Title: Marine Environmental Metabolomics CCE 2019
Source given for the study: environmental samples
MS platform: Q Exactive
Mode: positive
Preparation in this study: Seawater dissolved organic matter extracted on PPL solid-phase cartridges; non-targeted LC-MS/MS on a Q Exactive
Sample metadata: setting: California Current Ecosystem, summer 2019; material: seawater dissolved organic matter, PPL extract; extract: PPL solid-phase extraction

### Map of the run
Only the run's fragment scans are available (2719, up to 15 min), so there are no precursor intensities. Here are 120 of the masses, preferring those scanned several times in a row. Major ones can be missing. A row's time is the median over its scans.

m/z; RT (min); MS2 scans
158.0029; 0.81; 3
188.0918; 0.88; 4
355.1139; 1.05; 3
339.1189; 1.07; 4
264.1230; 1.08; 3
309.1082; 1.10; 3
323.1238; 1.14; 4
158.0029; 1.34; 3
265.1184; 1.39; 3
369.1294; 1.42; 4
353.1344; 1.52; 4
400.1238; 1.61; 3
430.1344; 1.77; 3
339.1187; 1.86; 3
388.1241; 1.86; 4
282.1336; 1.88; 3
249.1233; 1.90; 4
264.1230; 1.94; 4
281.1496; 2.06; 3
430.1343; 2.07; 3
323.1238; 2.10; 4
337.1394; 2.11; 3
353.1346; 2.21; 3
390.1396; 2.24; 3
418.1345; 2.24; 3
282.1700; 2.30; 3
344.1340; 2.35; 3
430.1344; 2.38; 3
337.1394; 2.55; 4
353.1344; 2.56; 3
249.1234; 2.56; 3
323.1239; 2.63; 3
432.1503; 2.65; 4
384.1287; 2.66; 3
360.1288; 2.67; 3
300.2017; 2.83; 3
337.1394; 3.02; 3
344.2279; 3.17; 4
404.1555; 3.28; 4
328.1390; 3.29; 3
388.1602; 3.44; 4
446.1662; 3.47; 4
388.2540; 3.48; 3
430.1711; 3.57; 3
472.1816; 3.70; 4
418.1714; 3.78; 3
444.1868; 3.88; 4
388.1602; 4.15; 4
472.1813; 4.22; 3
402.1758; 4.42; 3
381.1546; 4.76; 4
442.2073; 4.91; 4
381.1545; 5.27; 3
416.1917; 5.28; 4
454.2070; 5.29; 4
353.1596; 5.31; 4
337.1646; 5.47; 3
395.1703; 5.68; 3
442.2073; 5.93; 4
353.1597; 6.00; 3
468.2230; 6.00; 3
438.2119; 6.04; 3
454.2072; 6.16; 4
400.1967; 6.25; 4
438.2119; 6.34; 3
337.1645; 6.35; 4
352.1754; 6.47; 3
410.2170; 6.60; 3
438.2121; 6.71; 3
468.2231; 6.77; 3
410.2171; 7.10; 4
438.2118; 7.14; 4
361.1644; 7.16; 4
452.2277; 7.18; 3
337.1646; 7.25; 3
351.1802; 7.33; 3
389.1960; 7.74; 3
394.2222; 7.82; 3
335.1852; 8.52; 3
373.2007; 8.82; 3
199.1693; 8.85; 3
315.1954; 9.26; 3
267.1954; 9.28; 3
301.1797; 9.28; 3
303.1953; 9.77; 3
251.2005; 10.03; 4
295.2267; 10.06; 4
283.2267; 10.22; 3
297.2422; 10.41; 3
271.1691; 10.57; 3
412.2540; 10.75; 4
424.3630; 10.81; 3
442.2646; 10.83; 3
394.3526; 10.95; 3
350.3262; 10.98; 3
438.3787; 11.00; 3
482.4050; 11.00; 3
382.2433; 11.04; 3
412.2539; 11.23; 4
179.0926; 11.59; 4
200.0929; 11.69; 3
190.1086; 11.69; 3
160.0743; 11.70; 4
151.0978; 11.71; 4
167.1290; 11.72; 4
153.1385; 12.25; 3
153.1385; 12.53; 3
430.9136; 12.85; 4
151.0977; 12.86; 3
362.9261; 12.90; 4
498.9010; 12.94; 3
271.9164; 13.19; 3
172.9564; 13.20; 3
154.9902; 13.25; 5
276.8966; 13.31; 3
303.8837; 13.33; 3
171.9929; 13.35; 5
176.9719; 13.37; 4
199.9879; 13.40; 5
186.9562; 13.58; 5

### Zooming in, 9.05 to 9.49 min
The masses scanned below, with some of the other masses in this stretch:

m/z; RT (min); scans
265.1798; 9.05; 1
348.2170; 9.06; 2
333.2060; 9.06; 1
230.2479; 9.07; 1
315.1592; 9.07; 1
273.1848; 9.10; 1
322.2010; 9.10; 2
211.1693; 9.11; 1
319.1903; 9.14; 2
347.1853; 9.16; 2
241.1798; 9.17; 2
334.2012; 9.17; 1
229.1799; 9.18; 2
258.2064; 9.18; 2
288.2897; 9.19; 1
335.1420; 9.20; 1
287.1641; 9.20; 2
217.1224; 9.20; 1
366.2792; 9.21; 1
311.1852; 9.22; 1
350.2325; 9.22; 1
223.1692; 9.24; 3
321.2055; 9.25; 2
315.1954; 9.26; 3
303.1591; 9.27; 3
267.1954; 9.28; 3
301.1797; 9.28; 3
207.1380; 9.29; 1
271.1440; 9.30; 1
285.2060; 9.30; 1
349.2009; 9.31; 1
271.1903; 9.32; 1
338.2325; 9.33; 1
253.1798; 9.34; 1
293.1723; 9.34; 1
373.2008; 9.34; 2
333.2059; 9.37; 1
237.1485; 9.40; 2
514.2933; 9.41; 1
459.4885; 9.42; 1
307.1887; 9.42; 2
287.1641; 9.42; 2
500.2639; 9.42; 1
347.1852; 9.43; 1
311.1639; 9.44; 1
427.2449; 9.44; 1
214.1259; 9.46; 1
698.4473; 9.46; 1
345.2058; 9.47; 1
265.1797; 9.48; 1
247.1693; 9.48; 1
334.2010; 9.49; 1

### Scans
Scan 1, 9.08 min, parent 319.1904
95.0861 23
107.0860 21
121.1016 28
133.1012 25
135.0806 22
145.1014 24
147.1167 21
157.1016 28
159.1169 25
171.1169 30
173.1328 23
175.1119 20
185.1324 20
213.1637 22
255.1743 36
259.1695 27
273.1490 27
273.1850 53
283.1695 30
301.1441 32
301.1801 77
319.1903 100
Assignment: Ion formula C19H27O4+; adduct and structure open. Estimated probability 1.00.
Assigned peaks: 319.1903 C19H27O4+ (precursor) | 301.1801 C19H25O3+ (loss of H2O) | 283.1695 C19H23O2+ (loss of 2 H2O) | 273.1850 C18H25O2+ (loss of CH2O2) | 273.1490 C17H21O3+ (loss of C2H6O) | 259.1695 C17H23O2+ (loss of C2H4O2) | 255.1743 C18H23O+ (loss of CH2O2 + H2O) | 213.1637 C16H21+ (loss of C3H6O4) | 185.1324 C14H17+ (loss of C5H10O4) | 175.1119 C12H15O+ (loss of C7H12O3) | 173.1328 C13H17+ (loss of C6H10O4) | 171.1169 C13H15+ (loss of C6H12O4) | 147.1167 C11H15+ (loss of C8H12O4) | 135.0806 C9H11O+ (loss of C10H16O3) | 121.1016 C9H13+ (loss of C10H14O4) | 107.0860 C8H11+ | 95.0861 C7H11+

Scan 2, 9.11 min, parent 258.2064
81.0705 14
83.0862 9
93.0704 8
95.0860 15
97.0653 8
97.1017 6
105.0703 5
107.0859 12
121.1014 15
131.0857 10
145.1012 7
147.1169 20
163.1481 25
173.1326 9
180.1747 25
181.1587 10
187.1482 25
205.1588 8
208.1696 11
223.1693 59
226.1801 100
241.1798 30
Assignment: Ion formula C14H28NO3+; adduct and structure open. Estimated probability 1.00.
Assigned peaks: 241.1798 C14H25O3+ (loss of NH3) | 226.1801 C13H24NO2+ (loss of CH4O) | 223.1693 C14H23O2+ (loss of H2O + NH3) | 208.1696 C13H22NO+ | 205.1588 C14H21O+ (loss of 2 H2O + NH3) | 187.1482 C14H19+ | 181.1587 C12H21O+ (loss of C2H7NO2) | 180.1747 C12H22N+ (loss of C2H6O3) | 173.1326 C13H17+ | 163.1481 C12H19+ | 147.1169 C11H15+ | 131.0857 C10H11+ | 121.1014 C9H13+ | 107.0859 C8H11+ | 105.0703 C8H9+ | 97.1017 C7H13+ (loss of C7H15NO3) | 97.0653 C6H9O+ (loss of C8H19NO2) | 95.0860 C7H11+ (loss of C7H17NO3) | 93.0704 C7H9+ | 83.0862 C6H11+ (loss of C8H17NO3) | 81.0705 C6H9+ (loss of C8H19NO3)

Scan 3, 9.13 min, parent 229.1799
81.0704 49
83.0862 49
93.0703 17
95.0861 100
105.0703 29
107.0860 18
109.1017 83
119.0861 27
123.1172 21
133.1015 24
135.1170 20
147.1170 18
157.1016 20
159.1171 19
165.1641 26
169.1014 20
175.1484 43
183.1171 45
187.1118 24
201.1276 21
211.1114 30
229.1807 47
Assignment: Ion C13H25O3+, likely [M+H]+ of C13H24O3; structure open. Estimated probability 0.83.
Chance of each structure for C13H24O3 [M+H]+: 12-keto tridecanoic acid, CC(=O)CCCCCCCCCCC(=O)O (0.15) | other (0.85)
Assigned peaks: 229.1807 C13H25O3+ (precursor) | 175.1484 C13H19+ (loss of 3 H2O) | 165.1641 C12H21+ (loss of CH2O2 + H2O) | 147.1170 C11H15+ | 135.1170 C10H15+ | 123.1172 C9H15+ (loss of C4H10O3) | 119.0861 C9H11+ | 109.1017 C8H13+ (loss of C5H12O3) | 107.0860 C8H11+ | 105.0703 C8H9+ | 95.0861 C7H11+ (loss of C6H14O3) | 93.0703 C7H9+ | 83.0862 C6H11+ (loss of C7H14O3) | 81.0704 C6H9+ (loss of C7H16O3)

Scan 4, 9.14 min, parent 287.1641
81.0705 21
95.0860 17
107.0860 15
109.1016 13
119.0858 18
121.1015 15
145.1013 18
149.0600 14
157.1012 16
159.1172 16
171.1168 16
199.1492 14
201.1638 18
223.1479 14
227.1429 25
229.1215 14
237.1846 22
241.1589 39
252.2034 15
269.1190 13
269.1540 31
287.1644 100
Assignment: Ion formula C18H23O3+; adduct and structure open. Estimated probability 1.00.
Assigned peaks: 287.1644 C18H23O3+ (precursor) | 269.1540 C18H21O2+ (loss of H2O) | 241.1589 C17H21O+ (loss of CH2O2) | 227.1429 C16H19O+ (loss of C2H4O2) | 201.1638 C15H21+ (loss of C3H2O3) | 199.1492 C15H19+ (loss of C3H4O3) | 171.1168 C13H15+ (loss of C5H8O3) | 149.0600 C9H9O2+ (loss of C9H14O) | 121.1015 C9H13+ (loss of C9H10O3) | 119.0858 C9H11+ (loss of C9H12O3) | 109.1016 C8H13+ (loss of C10H10O3) | 107.0860 C8H11+ (loss of C10H12O3) | 95.0860 C7H11+ (loss of C11H12O3) | 81.0705 C6H9+

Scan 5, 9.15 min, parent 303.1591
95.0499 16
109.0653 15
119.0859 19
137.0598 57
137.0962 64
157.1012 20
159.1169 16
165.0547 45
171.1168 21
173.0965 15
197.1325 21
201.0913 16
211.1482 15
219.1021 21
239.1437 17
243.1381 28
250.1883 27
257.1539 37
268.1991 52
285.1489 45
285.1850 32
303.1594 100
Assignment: Ion formula C18H23O4+; adduct and structure open. Estimated probability 1.00.
Assigned peaks: 303.1594 C18H23O4+ (precursor) | 285.1489 C18H21O3+ (loss of H2O) | 257.1539 C17H21O2+ (loss of CH2O2) | 243.1381 C16H19O2+ (loss of C2H4O2) | 239.1437 C17H19O+ (loss of CH2O2 + H2O) | 219.1021 C13H15O3+ (loss of C5H8O) | 211.1482 C16H19+ (loss of C2H4O4) | 201.0913 C13H13O2+ (loss of C5H10O2) | 197.1325 C15H17+ (loss of C3H6O4) | 173.0965 C12H13O+ (loss of C6H10O3) | 171.1168 C13H15+ (loss of C5H8O4) | 165.0547 C9H9O3+ (loss of C9H14O) | 137.0962 C9H13O+ (loss of C9H10O3) | 137.0598 C8H9O2+ (loss of C10H14O2) | 119.0859 C9H11+ (loss of C9H12O4) | 109.0653 C7H9O+ (loss of C11H14O3) | 95.0499 C6H7O+

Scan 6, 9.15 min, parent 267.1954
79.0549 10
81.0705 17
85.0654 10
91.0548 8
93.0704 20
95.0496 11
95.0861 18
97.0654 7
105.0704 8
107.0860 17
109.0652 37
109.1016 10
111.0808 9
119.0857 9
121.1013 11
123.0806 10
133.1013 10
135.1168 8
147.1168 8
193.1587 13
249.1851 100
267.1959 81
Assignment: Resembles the [M+H-2H2O]+ spectrum of FA 18:2;O3 (m/z 293.2111); the precursor differs by -C2H2. (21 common, 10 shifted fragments) Ion formula C16H27O3+. The formula is firmer than the structure.
Assigned peaks: 267.1959 C16H27O3+ (precursor) | 249.1851 C16H25O2+ (loss of H2O) | 147.1168 C11H15+ (loss of C5H12O3) | 135.1168 C10H15+ (loss of C6H12O3) | 123.0806 C8H11O+ (loss of C8H16O2) | 121.1013 C9H13+ (loss of C7H14O3) | 119.0857 C9H11+ (loss of C7H16O3) | 111.0808 C7H11O+ (loss of C9H16O2) | 109.1016 C8H13+ (loss of C8H14O3) | 109.0652 C7H9O+ (loss of C9H18O2) | 107.0860 C8H11+ (loss of C8H16O3) | 105.0704 C8H9+ (loss of C8H18O3) | 97.0654 C6H9O+ (loss of C10H18O2) | 95.0861 C7H11+ (loss of C9H16O3) | 95.0496 C6H7O+ (loss of C10H20O2) | 93.0704 C7H9+ (loss of C9H18O3) | 91.0548 C7H7+ (loss of C9H20O3) | 81.0705 C6H9+ (loss of C10H18O3) | 79.0549 C6H7+ (loss of C10H20O3)

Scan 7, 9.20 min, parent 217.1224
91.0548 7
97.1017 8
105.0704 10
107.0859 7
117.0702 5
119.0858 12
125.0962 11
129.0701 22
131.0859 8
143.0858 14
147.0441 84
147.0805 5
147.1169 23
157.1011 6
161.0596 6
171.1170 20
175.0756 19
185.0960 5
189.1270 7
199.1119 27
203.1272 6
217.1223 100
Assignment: Ion formula C14H17O2+; adduct and structure open. Estimated probability 1.00.
Assigned peaks: 217.1223 C14H17O2+ (precursor) | 199.1119 C14H15O+ (loss of H2O) | 185.0960 C13H13O+ (loss of CH4O) | 175.0756 C11H11O2+ (loss of C3H6) | 171.1170 C13H15+ (loss of CH2O2) | 161.0596 C10H9O2+ (loss of C4H8) | 147.1169 C11H15+ (loss of C3H2O2) | 147.0805 C10H11O+ (loss of C4H6O) | 147.0441 C9H7O2+ (loss of C5H10) | 143.0858 C11H11+ (loss of C3H6O2) | 131.0859 C10H11+ (loss of C4H6O2) | 129.0701 C10H9+ (loss of C4H8O2) | 125.0962 C8H13O+ (loss of C6H4O) | 119.0858 C9H11+ (loss of C5H6O2) | 117.0702 C9H9+ (loss of C5H8O2) | 107.0859 C8H11+ (loss of C6H6O2) | 105.0704 C8H9+ (loss of C6H8O2) | 97.1017 C7H13+ (loss of C7H4O2) | 91.0548 C7H7+ (loss of C7H10O2)

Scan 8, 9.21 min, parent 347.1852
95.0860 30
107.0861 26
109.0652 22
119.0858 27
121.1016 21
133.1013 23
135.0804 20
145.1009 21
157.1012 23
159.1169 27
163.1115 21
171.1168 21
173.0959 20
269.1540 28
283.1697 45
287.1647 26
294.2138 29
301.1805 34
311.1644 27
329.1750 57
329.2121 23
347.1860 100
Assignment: Ion formula C20H27O5+; adduct and structure open. Estimated probability 0.99.
Assigned peaks: 347.1860 C20H27O5+ (precursor) | 329.1750 C20H25O4+ (loss of H2O) | 311.1644 C20H23O3+ (loss of 2 H2O) | 301.1805 C19H25O3+ (loss of CH2O2) | 287.1647 C18H23O3+ (loss of C2H4O2) | 283.1697 C19H23O2+ (loss of CH2O2 + H2O) | 269.1540 C18H21O2+ (loss of C2H6O3) | 173.0959 C12H13O+ (loss of C8H14O4) | 171.1168 C13H15+ (loss of C7H12O5) | 163.1115 C11H15O+ (loss of C9H12O4) | 135.0804 C9H11O+ | 121.1016 C9H13+ | 119.0858 C9H11+ | 109.0652 C7H9O+ | 107.0861 C8H11+ | 95.0860 C7H11+

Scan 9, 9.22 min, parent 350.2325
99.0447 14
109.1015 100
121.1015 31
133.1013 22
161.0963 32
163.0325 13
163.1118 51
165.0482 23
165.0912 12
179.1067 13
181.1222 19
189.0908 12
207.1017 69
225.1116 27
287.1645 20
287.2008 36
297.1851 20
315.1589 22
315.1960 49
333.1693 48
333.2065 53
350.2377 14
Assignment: Ion C20H32NO4+, likely [M+NH4]+ of C20H28O4; structure open. Estimated probability 0.99.
Assigned peaks: 350.2377 C20H32NO4+ (precursor) | 333.2065 C20H29O4+ (loss of NH3) | 315.1960 C20H27O3+ (loss of H2O + NH3) | 297.1851 C20H25O2+ (loss of 2 H2O + NH3) | 287.2008 C19H27O2+ (loss of CH5NO2) | 287.1645 C18H23O3+ | 207.1017 C12H15O3+ (loss of C8H17NO) | 189.0908 C12H13O2+ (loss of C8H19NO2) | 181.1222 C11H17O2+ (loss of C9H15NO2) | 179.1067 C11H15O2+ (loss of C9H17NO2) | 165.0912 C10H13O2+ (loss of C10H19NO2) | 163.1118 C11H15O+ (loss of C9H17NO3) | 161.0963 C11H13O+ (loss of C9H19NO3) | 121.1015 C9H13+ | 109.1015 C8H13+ | 99.0447 C5H7O2+

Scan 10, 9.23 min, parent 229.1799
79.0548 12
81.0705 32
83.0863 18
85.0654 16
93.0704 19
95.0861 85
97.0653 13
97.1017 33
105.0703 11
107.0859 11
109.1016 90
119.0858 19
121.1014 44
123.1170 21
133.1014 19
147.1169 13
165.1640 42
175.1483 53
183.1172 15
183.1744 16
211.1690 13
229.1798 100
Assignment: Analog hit: Brassylic acid | O=C(O)CCCCCCCCCCCC(=O)O | [M+H-H2O]+ | delta +2.0157 | +H2. 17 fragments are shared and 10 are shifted. Ion formula C13H25O3+. Likely change: two more hydrogens (a reduced form). Treat the relationship as a lead only.
Assigned peaks: 229.1798 C13H25O3+ (precursor) | 183.1744 C12H23O+ (loss of CH2O2) | 175.1483 C13H19+ (loss of 3 H2O) | 165.1640 C12H21+ (loss of CH2O2 + H2O) | 147.1169 C11H15+ | 123.1170 C9H15+ (loss of C4H10O3) | 121.1014 C9H13+ | 119.0858 C9H11+ | 109.1016 C8H13+ (loss of C5H12O3) | 107.0859 C8H11+ | 105.0703 C8H9+ | 97.1017 C7H13+ (loss of C6H12O3) | 97.0653 C6H9O+ (loss of C7H16O2) | 95.0861 C7H11+ (loss of C6H14O3) | 93.0704 C7H9+ | 85.0654 C5H9O+ (loss of C8H16O2) | 83.0863 C6H11+ (loss of C7H14O3) | 81.0705 C6H9+ (loss of C7H16O3) | 79.0548 C6H7+

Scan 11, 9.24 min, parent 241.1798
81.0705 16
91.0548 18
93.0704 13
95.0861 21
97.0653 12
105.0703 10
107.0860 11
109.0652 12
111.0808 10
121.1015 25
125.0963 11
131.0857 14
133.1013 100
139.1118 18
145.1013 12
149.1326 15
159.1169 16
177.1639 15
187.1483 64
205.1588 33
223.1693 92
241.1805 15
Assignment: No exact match. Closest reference: FA 18:2;O ([M+H]+ 297.2424), shifted by -56.0626 (-C4H8). 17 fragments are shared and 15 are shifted. Likely C14H24O3, observed as [M+H]+. The scaffold is a hypothesis.
Assigned peaks: 241.1805 C14H25O3+ (precursor) | 223.1693 C14H23O2+ (loss of H2O) | 205.1588 C14H21O+ (loss of 2 H2O) | 187.1483 C14H19+ (loss of 3 H2O) | 177.1639 C13H21+ (loss of CH2O2 + H2O) | 149.1326 C11H17+ (loss of C3H8O3) | 139.1118 C9H15O+ (loss of C5H10O2) | 131.0857 C10H11+ | 125.0963 C8H13O+ (loss of C6H12O2) | 121.1015 C9H13+ (loss of C5H12O3) | 111.0808 C7H11O+ (loss of C7H14O2) | 109.0652 C7H9O+ (loss of C7H16O2) | 107.0860 C8H11+ (loss of C6H14O3) | 105.0703 C8H9+ | 97.0653 C6H9O+ (loss of C8H16O2) | 95.0861 C7H11+ (loss of C7H14O3) | 93.0704 C7H9+ (loss of C7H16O3) | 91.0548 C7H7+ | 81.0705 C6H9+ (loss of C8H16O3)

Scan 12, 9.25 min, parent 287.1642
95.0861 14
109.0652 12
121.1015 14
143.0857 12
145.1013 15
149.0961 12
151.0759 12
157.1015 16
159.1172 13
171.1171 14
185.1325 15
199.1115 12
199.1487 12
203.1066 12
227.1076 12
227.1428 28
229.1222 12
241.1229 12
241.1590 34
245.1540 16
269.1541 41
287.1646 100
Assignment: Ion formula C18H23O3+; adduct and structure open. Estimated probability 1.00.
Assigned peaks: 287.1646 C18H23O3+ (precursor) | 269.1541 C18H21O2+ (loss of H2O) | 245.1540 C16H21O2+ (loss of C2H2O) | 241.1590 C17H21O+ (loss of CH2O2) | 241.1229 C16H17O2+ (loss of C2H6O) | 229.1222 C15H17O2+ (loss of C3H6O) | 227.1076 C15H15O2+ (loss of C3H8O) | 203.1066 C13H15O2+ (loss of C5H8O) | 199.1487 C15H19+ (loss of C3H4O3) | 199.1115 C14H15O+ (loss of C4H8O2) | 185.1325 C14H17+ (loss of C4H6O3) | 171.1171 C13H15+ (loss of C5H8O3) | 151.0759 C9H11O2+ (loss of C9H12O) | 149.0961 C10H13O+ (loss of C8H10O2) | 143.0857 C11H11+ (loss of C7H12O3) | 121.1015 C9H13+ (loss of C9H10O3) | 109.0652 C7H9O+ (loss of C11H14O2) | 95.0861 C7H11+ (loss of C11H12O3)

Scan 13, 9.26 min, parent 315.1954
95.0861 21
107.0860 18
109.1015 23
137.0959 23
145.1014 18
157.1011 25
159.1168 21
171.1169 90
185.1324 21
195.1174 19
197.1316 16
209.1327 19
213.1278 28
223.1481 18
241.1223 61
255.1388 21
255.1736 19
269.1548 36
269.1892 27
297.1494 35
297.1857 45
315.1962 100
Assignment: Elutes with scan 9, and together they fit one molecule, C20H28O4, as [M+NH4]+ there and [M+H-H2O]+ here. That would make the ion C20H27O3+.
Assigned peaks: 315.1962 C20H27O3+ (precursor) | 297.1857 C20H25O2+ (loss of H2O) | 269.1548 C18H21O2+ (loss of C2H6O) | 255.1388 C17H19O2+ (loss of C3H8O) | 241.1223 C16H17O2+ (loss of C4H10O) | 223.1481 C17H19+ (loss of C3H8O3) | 213.1278 C15H17O+ (loss of C5H10O2) | 209.1327 C16H17+ (loss of C4H10O3) | 195.1174 C15H15+ (loss of C5H12O3) | 185.1324 C14H17+ (loss of C6H10O3) | 171.1169 C13H15+ (loss of C7H12O3) | 137.0959 C9H13O+ (loss of C11H14O2) | 109.1015 C8H13+ | 107.0860 C8H11+ | 95.0861 C7H11+

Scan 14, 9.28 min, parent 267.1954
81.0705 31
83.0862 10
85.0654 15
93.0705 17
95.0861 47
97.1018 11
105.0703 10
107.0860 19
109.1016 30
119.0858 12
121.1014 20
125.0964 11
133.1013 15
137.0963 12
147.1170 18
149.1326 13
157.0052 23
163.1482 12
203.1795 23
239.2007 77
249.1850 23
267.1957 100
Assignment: Ion formula C16H27O3+; adduct and structure open. Estimated probability 0.99.
Assigned peaks: 267.1957 C16H27O3+ (precursor) | 249.1850 C16H25O2+ (loss of H2O) | 239.2007 C15H27O2+ (loss of CO) | 203.1795 C15H23+ (loss of CH2O2 + H2O) | 163.1482 C12H19+ (loss of C4H8O3) | 149.1326 C11H17+ (loss of C5H10O3) | 147.1170 C11H15+ (loss of C5H12O3) | 137.0963 C9H13O+ (loss of C7H14O2) | 125.0964 C8H13O+ (loss of C8H14O2) | 121.1014 C9H13+ (loss of C7H14O3) | 119.0858 C9H11+ (loss of C7H16O3) | 109.1016 C8H13+ (loss of C8H14O3) | 107.0860 C8H11+ (loss of C8H16O3) | 105.0703 C8H9+ (loss of C8H18O3) | 97.1018 C7H13+ (loss of C9H14O3) | 95.0861 C7H11+ (loss of C9H16O3) | 93.0705 C7H9+ (loss of C9H18O3) | 85.0654 C5H9O+ (loss of C11H18O2) | 83.0862 C6H11+ (loss of C10H16O3) | 81.0705 C6H9+ (loss of C10H18O3)

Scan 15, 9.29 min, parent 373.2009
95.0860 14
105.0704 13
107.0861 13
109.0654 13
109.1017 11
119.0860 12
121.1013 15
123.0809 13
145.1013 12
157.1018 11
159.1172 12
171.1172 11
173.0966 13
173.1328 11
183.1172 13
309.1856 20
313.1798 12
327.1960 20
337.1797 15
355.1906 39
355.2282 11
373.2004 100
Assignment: Ion formula C22H29O5+; adduct and structure open. Estimated probability 0.99.
Assigned peaks: 373.2004 C22H29O5+ (precursor) | 355.1906 C22H27O4+ (loss of H2O) | 327.1960 C21H27O3+ (loss of CH2O2) | 309.1856 C21H25O2+ (loss of CH2O2 + H2O) | 183.1172 C14H15+ (loss of C8H14O5) | 173.1328 C13H17+ | 173.0966 C12H13O+ | 171.1172 C13H15+ | 123.0809 C8H11O+ | 121.1013 C9H13+ | 119.0860 C9H11+ | 109.1017 C8H13+ | 109.0654 C7H9O+ | 107.0861 C8H11+ | 105.0704 C8H9+ | 95.0860 C7H11+

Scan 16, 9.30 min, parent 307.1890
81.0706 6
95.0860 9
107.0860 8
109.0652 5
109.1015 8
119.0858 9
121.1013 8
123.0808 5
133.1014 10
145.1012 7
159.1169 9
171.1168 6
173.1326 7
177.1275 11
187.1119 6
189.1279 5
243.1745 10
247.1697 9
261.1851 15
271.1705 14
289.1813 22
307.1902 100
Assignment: Ion formula C18H27O4+; adduct and structure open. Estimated probability 1.00.
Assigned peaks: 307.1902 C18H27O4+ (precursor) | 289.1813 C18H25O3+ (loss of H2O) | 271.1705 C18H23O2+ (loss of 2 H2O) | 261.1851 C17H25O2+ (loss of CH2O2) | 247.1697 C16H23O2+ (loss of C2H4O2) | 243.1745 C17H23O+ (loss of CH2O2 + H2O) | 189.1279 C13H17O+ (loss of C5H10O3) | 187.1119 C13H15O+ (loss of C5H12O3) | 177.1275 C12H17O+ (loss of C6H10O3) | 173.1326 C13H17+ (loss of C5H10O4) | 171.1168 C13H15+ (loss of C5H12O4) | 123.0808 C8H11O+ (loss of C10H16O3) | 121.1013 C9H13+ (loss of C9H14O4) | 119.0858 C9H11+ (loss of C9H16O4) | 109.1015 C8H13+ (loss of C10H14O4) | 109.0652 C7H9O+ (loss of C11H18O3) | 107.0860 C8H11+ | 95.0860 C7H11+ | 81.0706 C6H9+

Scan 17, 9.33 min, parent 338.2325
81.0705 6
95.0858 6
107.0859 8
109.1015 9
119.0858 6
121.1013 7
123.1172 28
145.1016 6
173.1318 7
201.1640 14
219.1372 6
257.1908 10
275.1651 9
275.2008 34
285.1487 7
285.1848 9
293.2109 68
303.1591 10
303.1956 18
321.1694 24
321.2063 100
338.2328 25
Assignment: Ion C19H32NO4+, likely [M+NH4]+ of C19H28O4; structure open. Estimated probability 0.97.
Assigned peaks: 338.2328 C19H32NO4+ (precursor) | 321.2063 C19H29O4+ (loss of NH3) | 275.2008 C18H27O2+ (loss of CH5NO2) | 275.1651 C17H23O3+ | 257.1908 C18H25O+ | 201.1640 C15H21+ (loss of C4H11NO4) | 123.1172 C9H15+ | 121.1013 C9H13+ | 119.0858 C9H11+ | 109.1015 C8H13+ | 107.0859 C8H11+ | 95.0858 C7H11+ | 81.0705 C6H9+

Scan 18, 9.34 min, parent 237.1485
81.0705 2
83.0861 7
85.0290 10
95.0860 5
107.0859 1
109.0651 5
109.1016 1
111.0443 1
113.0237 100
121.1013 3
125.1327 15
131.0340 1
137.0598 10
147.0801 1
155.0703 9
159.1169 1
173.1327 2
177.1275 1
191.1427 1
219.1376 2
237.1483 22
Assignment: Ion formula C14H21O3+; adduct and structure open. Estimated probability 1.00.
Assigned peaks: 237.1483 C14H21O3+ (precursor) | 155.0703 C8H11O3+ (loss of C6H10) | 137.0598 C8H9O2+ (loss of C6H12O) | 125.1327 C9H17+ (loss of C5H4O3) | 113.0237 C5H5O3+ (loss of C9H16) | 109.0651 C7H9O+ (loss of C7H12O2) | 95.0860 C7H11+ (loss of C7H10O3) | 85.0290 C4H5O2+ (loss of C10H16O) | 83.0861 C6H11+ (loss of C8H10O3)

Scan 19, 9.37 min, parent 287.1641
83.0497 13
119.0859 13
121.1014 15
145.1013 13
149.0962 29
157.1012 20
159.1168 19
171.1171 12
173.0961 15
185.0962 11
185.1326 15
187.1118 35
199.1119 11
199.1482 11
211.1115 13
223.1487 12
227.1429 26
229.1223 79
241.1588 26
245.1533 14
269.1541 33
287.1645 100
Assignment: Ion formula C18H23O3+; adduct and structure open. Estimated probability 1.00.
Assigned peaks: 287.1645 C18H23O3+ (precursor) | 269.1541 C18H21O2+ (loss of H2O) | 241.1588 C17H21O+ (loss of CH2O2) | 229.1223 C15H17O2+ (loss of C3H6O) | 227.1429 C16H19O+ (loss of C2H4O2) | 223.1487 C17H19+ (loss of CH2O2 + H2O) | 199.1482 C15H19+ (loss of C3H4O3) | 199.1119 C14H15O+ (loss of C4H8O2) | 187.1118 C13H15O+ (loss of C5H8O2) | 185.1326 C14H17+ (loss of C4H6O3) | 185.0962 C13H13O+ (loss of C5H10O2) | 173.0961 C12H13O+ (loss of C6H10O2) | 171.1171 C13H15+ (loss of C5H8O3) | 149.0962 C10H13O+ (loss of C8H10O2) | 121.1014 C9H13+ (loss of C9H10O3) | 119.0859 C9H11+ (loss of C9H12O3) | 83.0497 C5H7O+

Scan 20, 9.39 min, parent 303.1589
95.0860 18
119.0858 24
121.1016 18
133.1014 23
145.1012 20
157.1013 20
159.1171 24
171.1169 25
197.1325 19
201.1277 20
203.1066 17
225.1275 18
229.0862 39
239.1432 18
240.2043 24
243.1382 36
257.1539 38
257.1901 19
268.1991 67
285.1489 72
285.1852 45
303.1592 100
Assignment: Ion formula C18H23O4+; adduct and structure open. Estimated probability 1.00.
Assigned peaks: 303.1592 C18H23O4+ (precursor) | 285.1489 C18H21O3+ (loss of H2O) | 257.1539 C17H21O2+ (loss of CH2O2) | 243.1382 C16H19O2+ (loss of C2H4O2) | 239.1432 C17H19O+ (loss of CH2O2 + H2O) | 229.0862 C14H13O3+ (loss of C4H10O) | 225.1275 C16H17O+ (loss of C2H6O3) | 203.1066 C13H15O2+ (loss of C5H8O2) | 201.1277 C14H17O+ (loss of C4H6O3) | 197.1325 C15H17+ (loss of C3H6O4) | 171.1169 C13H15+ (loss of C5H8O4) | 121.1016 C9H13+ (loss of C9H10O4) | 119.0858 C9H11+ (loss of C9H12O4) | 95.0860 C7H11+

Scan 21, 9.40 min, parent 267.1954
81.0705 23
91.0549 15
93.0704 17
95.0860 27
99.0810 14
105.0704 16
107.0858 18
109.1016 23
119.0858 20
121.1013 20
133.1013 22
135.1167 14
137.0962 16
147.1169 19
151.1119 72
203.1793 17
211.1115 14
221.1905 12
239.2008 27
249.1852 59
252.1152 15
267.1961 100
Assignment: Ion C16H27O3+, likely [M+H]+ of C16H26O3; structure open. Estimated probability 0.78.
Chance of each structure for C16H26O3 [M+H]+: 9-(5-propylfuran-2-yl)nonanoic acid, CCCc1ccc(CCCCCCCCC(=O)O)o1 (0.24) | 5-Butyl-2-furanoctanoic acid, CCCCc1ccc(CCCCCCCC(=O)O)o1 (0.13) | other (0.63)
Assigned peaks: 267.1961 C16H27O3+ (precursor) | 249.1852 C16H25O2+ (loss of H2O) | 239.2008 C15H27O2+ (loss of CO) | 221.1905 C15H25O+ (loss of CH2O2) | 203.1793 C15H23+ (loss of CH2O2 + H2O) | 151.1119 C10H15O+ (loss of C6H12O2) | 147.1169 C11H15+ (loss of C5H12O3) | 137.0962 C9H13O+ (loss of C7H14O2) | 135.1167 C10H15+ (loss of C6H12O3) | 121.1013 C9H13+ (loss of C7H14O3) | 119.0858 C9H11+ (loss of C7H16O3) | 109.1016 C8H13+ (loss of C8H14O3) | 107.0858 C8H11+ (loss of C8H16O3) | 105.0704 C8H9+ (loss of C8H18O3) | 99.0810 C6H11O+ (loss of C10H16O2) | 95.0860 C7H11+ (loss of C9H16O3) | 93.0704 C7H9+ (loss of C9H18O3) | 91.0549 C7H7+ (loss of C9H20O3) | 81.0705 C6H9+ (loss of C10H18O3)

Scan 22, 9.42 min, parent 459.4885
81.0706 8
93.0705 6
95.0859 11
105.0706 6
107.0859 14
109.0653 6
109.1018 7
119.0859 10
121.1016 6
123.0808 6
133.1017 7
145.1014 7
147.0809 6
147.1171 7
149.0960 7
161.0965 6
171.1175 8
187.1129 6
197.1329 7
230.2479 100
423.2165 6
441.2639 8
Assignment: Best ion formula, uncertain: C28H63N2O2+. Another ion of the same compound would help confirm this. Estimated probability 0.52.
Assigned peaks: 230.2479 C14H32NO+ | 121.1016 C9H13+ | 109.1018 C8H13+ | 107.0859 C8H11+ | 95.0859 C7H11+ | 93.0705 C7H9+ | 81.0706 C6H9+

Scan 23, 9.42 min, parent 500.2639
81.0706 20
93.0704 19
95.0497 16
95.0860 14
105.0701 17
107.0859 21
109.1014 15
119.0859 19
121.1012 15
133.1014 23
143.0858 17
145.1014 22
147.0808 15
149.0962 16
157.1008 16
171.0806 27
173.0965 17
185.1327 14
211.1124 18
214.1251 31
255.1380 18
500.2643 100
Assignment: Ion formula C28H38NO7+; adduct and structure open. Estimated probability 0.97.
Assigned peaks: 500.2643 C28H38NO7+ (precursor) | 255.1380 C17H19O2+ | 211.1124 C15H15O+ | 185.1327 C14H17+ | 173.0965 C12H13O+ | 171.0806 C12H11O+ | 149.0962 C10H13O+ | 147.0808 C10H11O+ | 143.0858 C11H11+ | 121.1012 C9H13+ | 119.0859 C9H11+ | 109.1014 C8H13+ | 107.0859 C8H11+ | 105.0701 C8H9+ | 95.0860 C7H11+ | 95.0497 C6H7O+ | 93.0704 C7H9+ | 81.0706 C6H9+

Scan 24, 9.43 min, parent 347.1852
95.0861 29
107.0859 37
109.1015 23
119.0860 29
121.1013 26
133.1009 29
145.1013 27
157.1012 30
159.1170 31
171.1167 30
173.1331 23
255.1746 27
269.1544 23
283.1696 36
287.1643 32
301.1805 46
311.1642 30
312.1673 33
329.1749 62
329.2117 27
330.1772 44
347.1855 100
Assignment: Ion formula C20H27O5+; adduct and structure open. Estimated probability 0.99.
Assigned peaks: 347.1855 C20H27O5+ (precursor) | 329.1749 C20H25O4+ (loss of H2O) | 301.1805 C19H25O3+ (loss of CH2O2) | 287.1643 C18H23O3+ (loss of C2H4O2) | 283.1696 C19H23O2+ (loss of CH2O2 + H2O) | 269.1544 C18H21O2+ (loss of C2H6O3) | 255.1746 C18H23O+ (loss of C2H4O4) | 173.1331 C13H17+ (loss of C7H10O5) | 171.1167 C13H15+ (loss of C7H12O5) | 121.1013 C9H13+ | 119.0860 C9H11+ | 109.1015 C8H13+ | 107.0859 C8H11+ | 95.0861 C7H11+

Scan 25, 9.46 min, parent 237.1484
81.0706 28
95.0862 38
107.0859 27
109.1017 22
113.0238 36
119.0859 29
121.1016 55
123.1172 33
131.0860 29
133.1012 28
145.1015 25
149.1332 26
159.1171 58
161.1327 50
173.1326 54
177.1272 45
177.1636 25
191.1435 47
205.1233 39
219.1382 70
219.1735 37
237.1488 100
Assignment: Ion formula C14H21O3+; adduct and structure open. Estimated probability 1.00.
Assigned peaks: 237.1488 C14H21O3+ (precursor) | 219.1382 C14H19O2+ (loss of H2O) | 205.1233 C13H17O2+ (loss of CH4O) | 191.1435 C13H19O+ (loss of CH2O2) | 177.1272 C12H17O+ (loss of C2H4O2) | 173.1326 C13H17+ (loss of CH2O2 + H2O) | 161.1327 C12H17+ (loss of C2H4O3) | 149.1332 C11H17+ (loss of C3H4O3) | 131.0860 C10H11+ (loss of C4H10O3) | 123.1172 C9H15+ (loss of C5H6O3) | 121.1016 C9H13+ (loss of C5H8O3) | 119.0859 C9H11+ (loss of C5H10O3) | 113.0238 C5H5O3+ (loss of C9H16) | 109.1017 C8H13+ (loss of C6H8O3) | 107.0859 C8H11+ (loss of C6H10O3) | 95.0862 C7H11+ (loss of C7H10O3) | 81.0706 C6H9+ (loss of C8H12O3)

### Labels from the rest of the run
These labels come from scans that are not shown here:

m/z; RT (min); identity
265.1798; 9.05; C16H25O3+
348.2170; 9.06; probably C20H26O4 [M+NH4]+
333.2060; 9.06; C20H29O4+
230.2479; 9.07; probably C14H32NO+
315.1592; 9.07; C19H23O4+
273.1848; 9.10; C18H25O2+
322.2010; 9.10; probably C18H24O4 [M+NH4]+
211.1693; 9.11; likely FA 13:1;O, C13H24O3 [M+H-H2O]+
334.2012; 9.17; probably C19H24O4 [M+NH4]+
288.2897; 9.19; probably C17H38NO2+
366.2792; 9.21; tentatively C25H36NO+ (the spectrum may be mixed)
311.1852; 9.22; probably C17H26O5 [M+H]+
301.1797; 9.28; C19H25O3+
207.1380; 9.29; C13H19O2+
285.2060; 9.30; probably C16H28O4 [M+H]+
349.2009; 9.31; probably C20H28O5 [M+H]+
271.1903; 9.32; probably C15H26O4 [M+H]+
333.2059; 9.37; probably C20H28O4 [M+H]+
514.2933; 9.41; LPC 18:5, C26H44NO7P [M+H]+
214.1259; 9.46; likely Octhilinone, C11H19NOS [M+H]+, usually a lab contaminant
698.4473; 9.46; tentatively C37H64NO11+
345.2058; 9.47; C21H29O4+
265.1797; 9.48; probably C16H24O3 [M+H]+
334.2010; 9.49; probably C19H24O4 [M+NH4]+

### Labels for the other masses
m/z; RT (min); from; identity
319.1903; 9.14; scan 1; C19H27O4+
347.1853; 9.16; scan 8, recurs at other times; C20H27O5+ (perhaps background, or a peak's tail)
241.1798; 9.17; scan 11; probably C14H24O3 [M+H]+
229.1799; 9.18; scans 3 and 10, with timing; probably [M+H]+ of the molecule that gives 211.1693 (likely FA 13:1;O)
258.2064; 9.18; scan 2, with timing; probably [M+NH4]+ of the molecule that gives 241.1798 (C14H24O3)
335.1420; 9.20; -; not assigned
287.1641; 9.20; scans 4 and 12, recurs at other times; C18H23O3+ (perhaps background, or a peak's tail)
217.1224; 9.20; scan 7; C14H17O2+
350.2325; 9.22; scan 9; probably C20H28O4 [M+NH4]+
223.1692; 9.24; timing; probably [M+H-H2O]+ of the molecule that gives 241.1798 (C14H24O3)
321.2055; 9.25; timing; probably [M+H]+ of the molecule that gives 338.2325 (C19H28O4)
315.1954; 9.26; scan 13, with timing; probably [M+H-H2O]+ of the molecule that gives 350.2325 (C20H28O4)
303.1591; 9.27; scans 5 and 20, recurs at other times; C18H23O4+ (perhaps background, or a peak's tail)
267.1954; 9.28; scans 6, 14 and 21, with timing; probably [M+H-H2O]+ of the molecule that gives 285.2060 (C16H28O4)
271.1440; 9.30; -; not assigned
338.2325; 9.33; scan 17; probably C19H28O4 [M+NH4]+
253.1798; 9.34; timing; probably [M+H-H2O]+ of the molecule that gives 271.1903 (C15H26O4)
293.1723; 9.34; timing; probably [M+Na]+ of the molecule that gives 271.1903 (C15H26O4)
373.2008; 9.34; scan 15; C22H29O5+
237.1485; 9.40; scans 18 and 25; C14H21O3+
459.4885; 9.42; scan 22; tentatively C28H63N2O2+
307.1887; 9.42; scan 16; C18H27O4+
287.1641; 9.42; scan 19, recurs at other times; C18H23O3+ (perhaps background, or a peak's tail)
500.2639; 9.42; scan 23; C28H38NO7+
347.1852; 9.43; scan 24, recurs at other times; C20H27O5+ (perhaps background, or a peak's tail)
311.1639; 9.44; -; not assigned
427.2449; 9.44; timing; probably [2M+H]+ of the molecule that gives 214.1259 (likely Octhilinone), usually a lab contaminant
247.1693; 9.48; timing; probably [M+H-H2O]+ of the molecule that gives 265.1797 (C16H24O3)

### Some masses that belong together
- At 9.11 min, 2 masses probably come from one molecule, likely FA 13:1;O (C13H24O3): 211.1693 [M+H-H2O]+ and 229.1799 [M+H]+.
- At 9.17 min, 3 masses probably come from one molecule, C14H24O3: 241.1798 [M+H]+, 258.2064 [M+NH4]+ and 223.1692 [M+H-H2O]+.
- At 9.22 min, 2 masses probably come from one molecule, C20H28O4: 350.2325 [M+NH4]+ and 315.1954 [M+H-H2O]+.
- At 9.30 min, 2 masses probably come from one molecule, C16H28O4: 285.2060 [M+H]+ and 267.1954 [M+H-H2O]+.
- At 9.32 min, 3 masses probably come from one molecule, C15H26O4: 271.1903 [M+H]+, 293.1723 [M+Na]+ and 253.1798 [M+H-H2O]+.
- At 9.33 min, 2 masses probably come from one molecule, C19H28O4: 338.2325 [M+NH4]+ and 321.2055 [M+H]+.
- At 9.46 min, 2 masses probably come from one molecule, likely Octhilinone (C11H19NOS), usually a lab contaminant: 214.1259 [M+H]+ and 427.2449 [2M+H]+.
- At 9.48 min, 2 masses probably come from one molecule, C16H24O3: 265.1797 [M+H]+ and 247.1693 [M+H-H2O]+.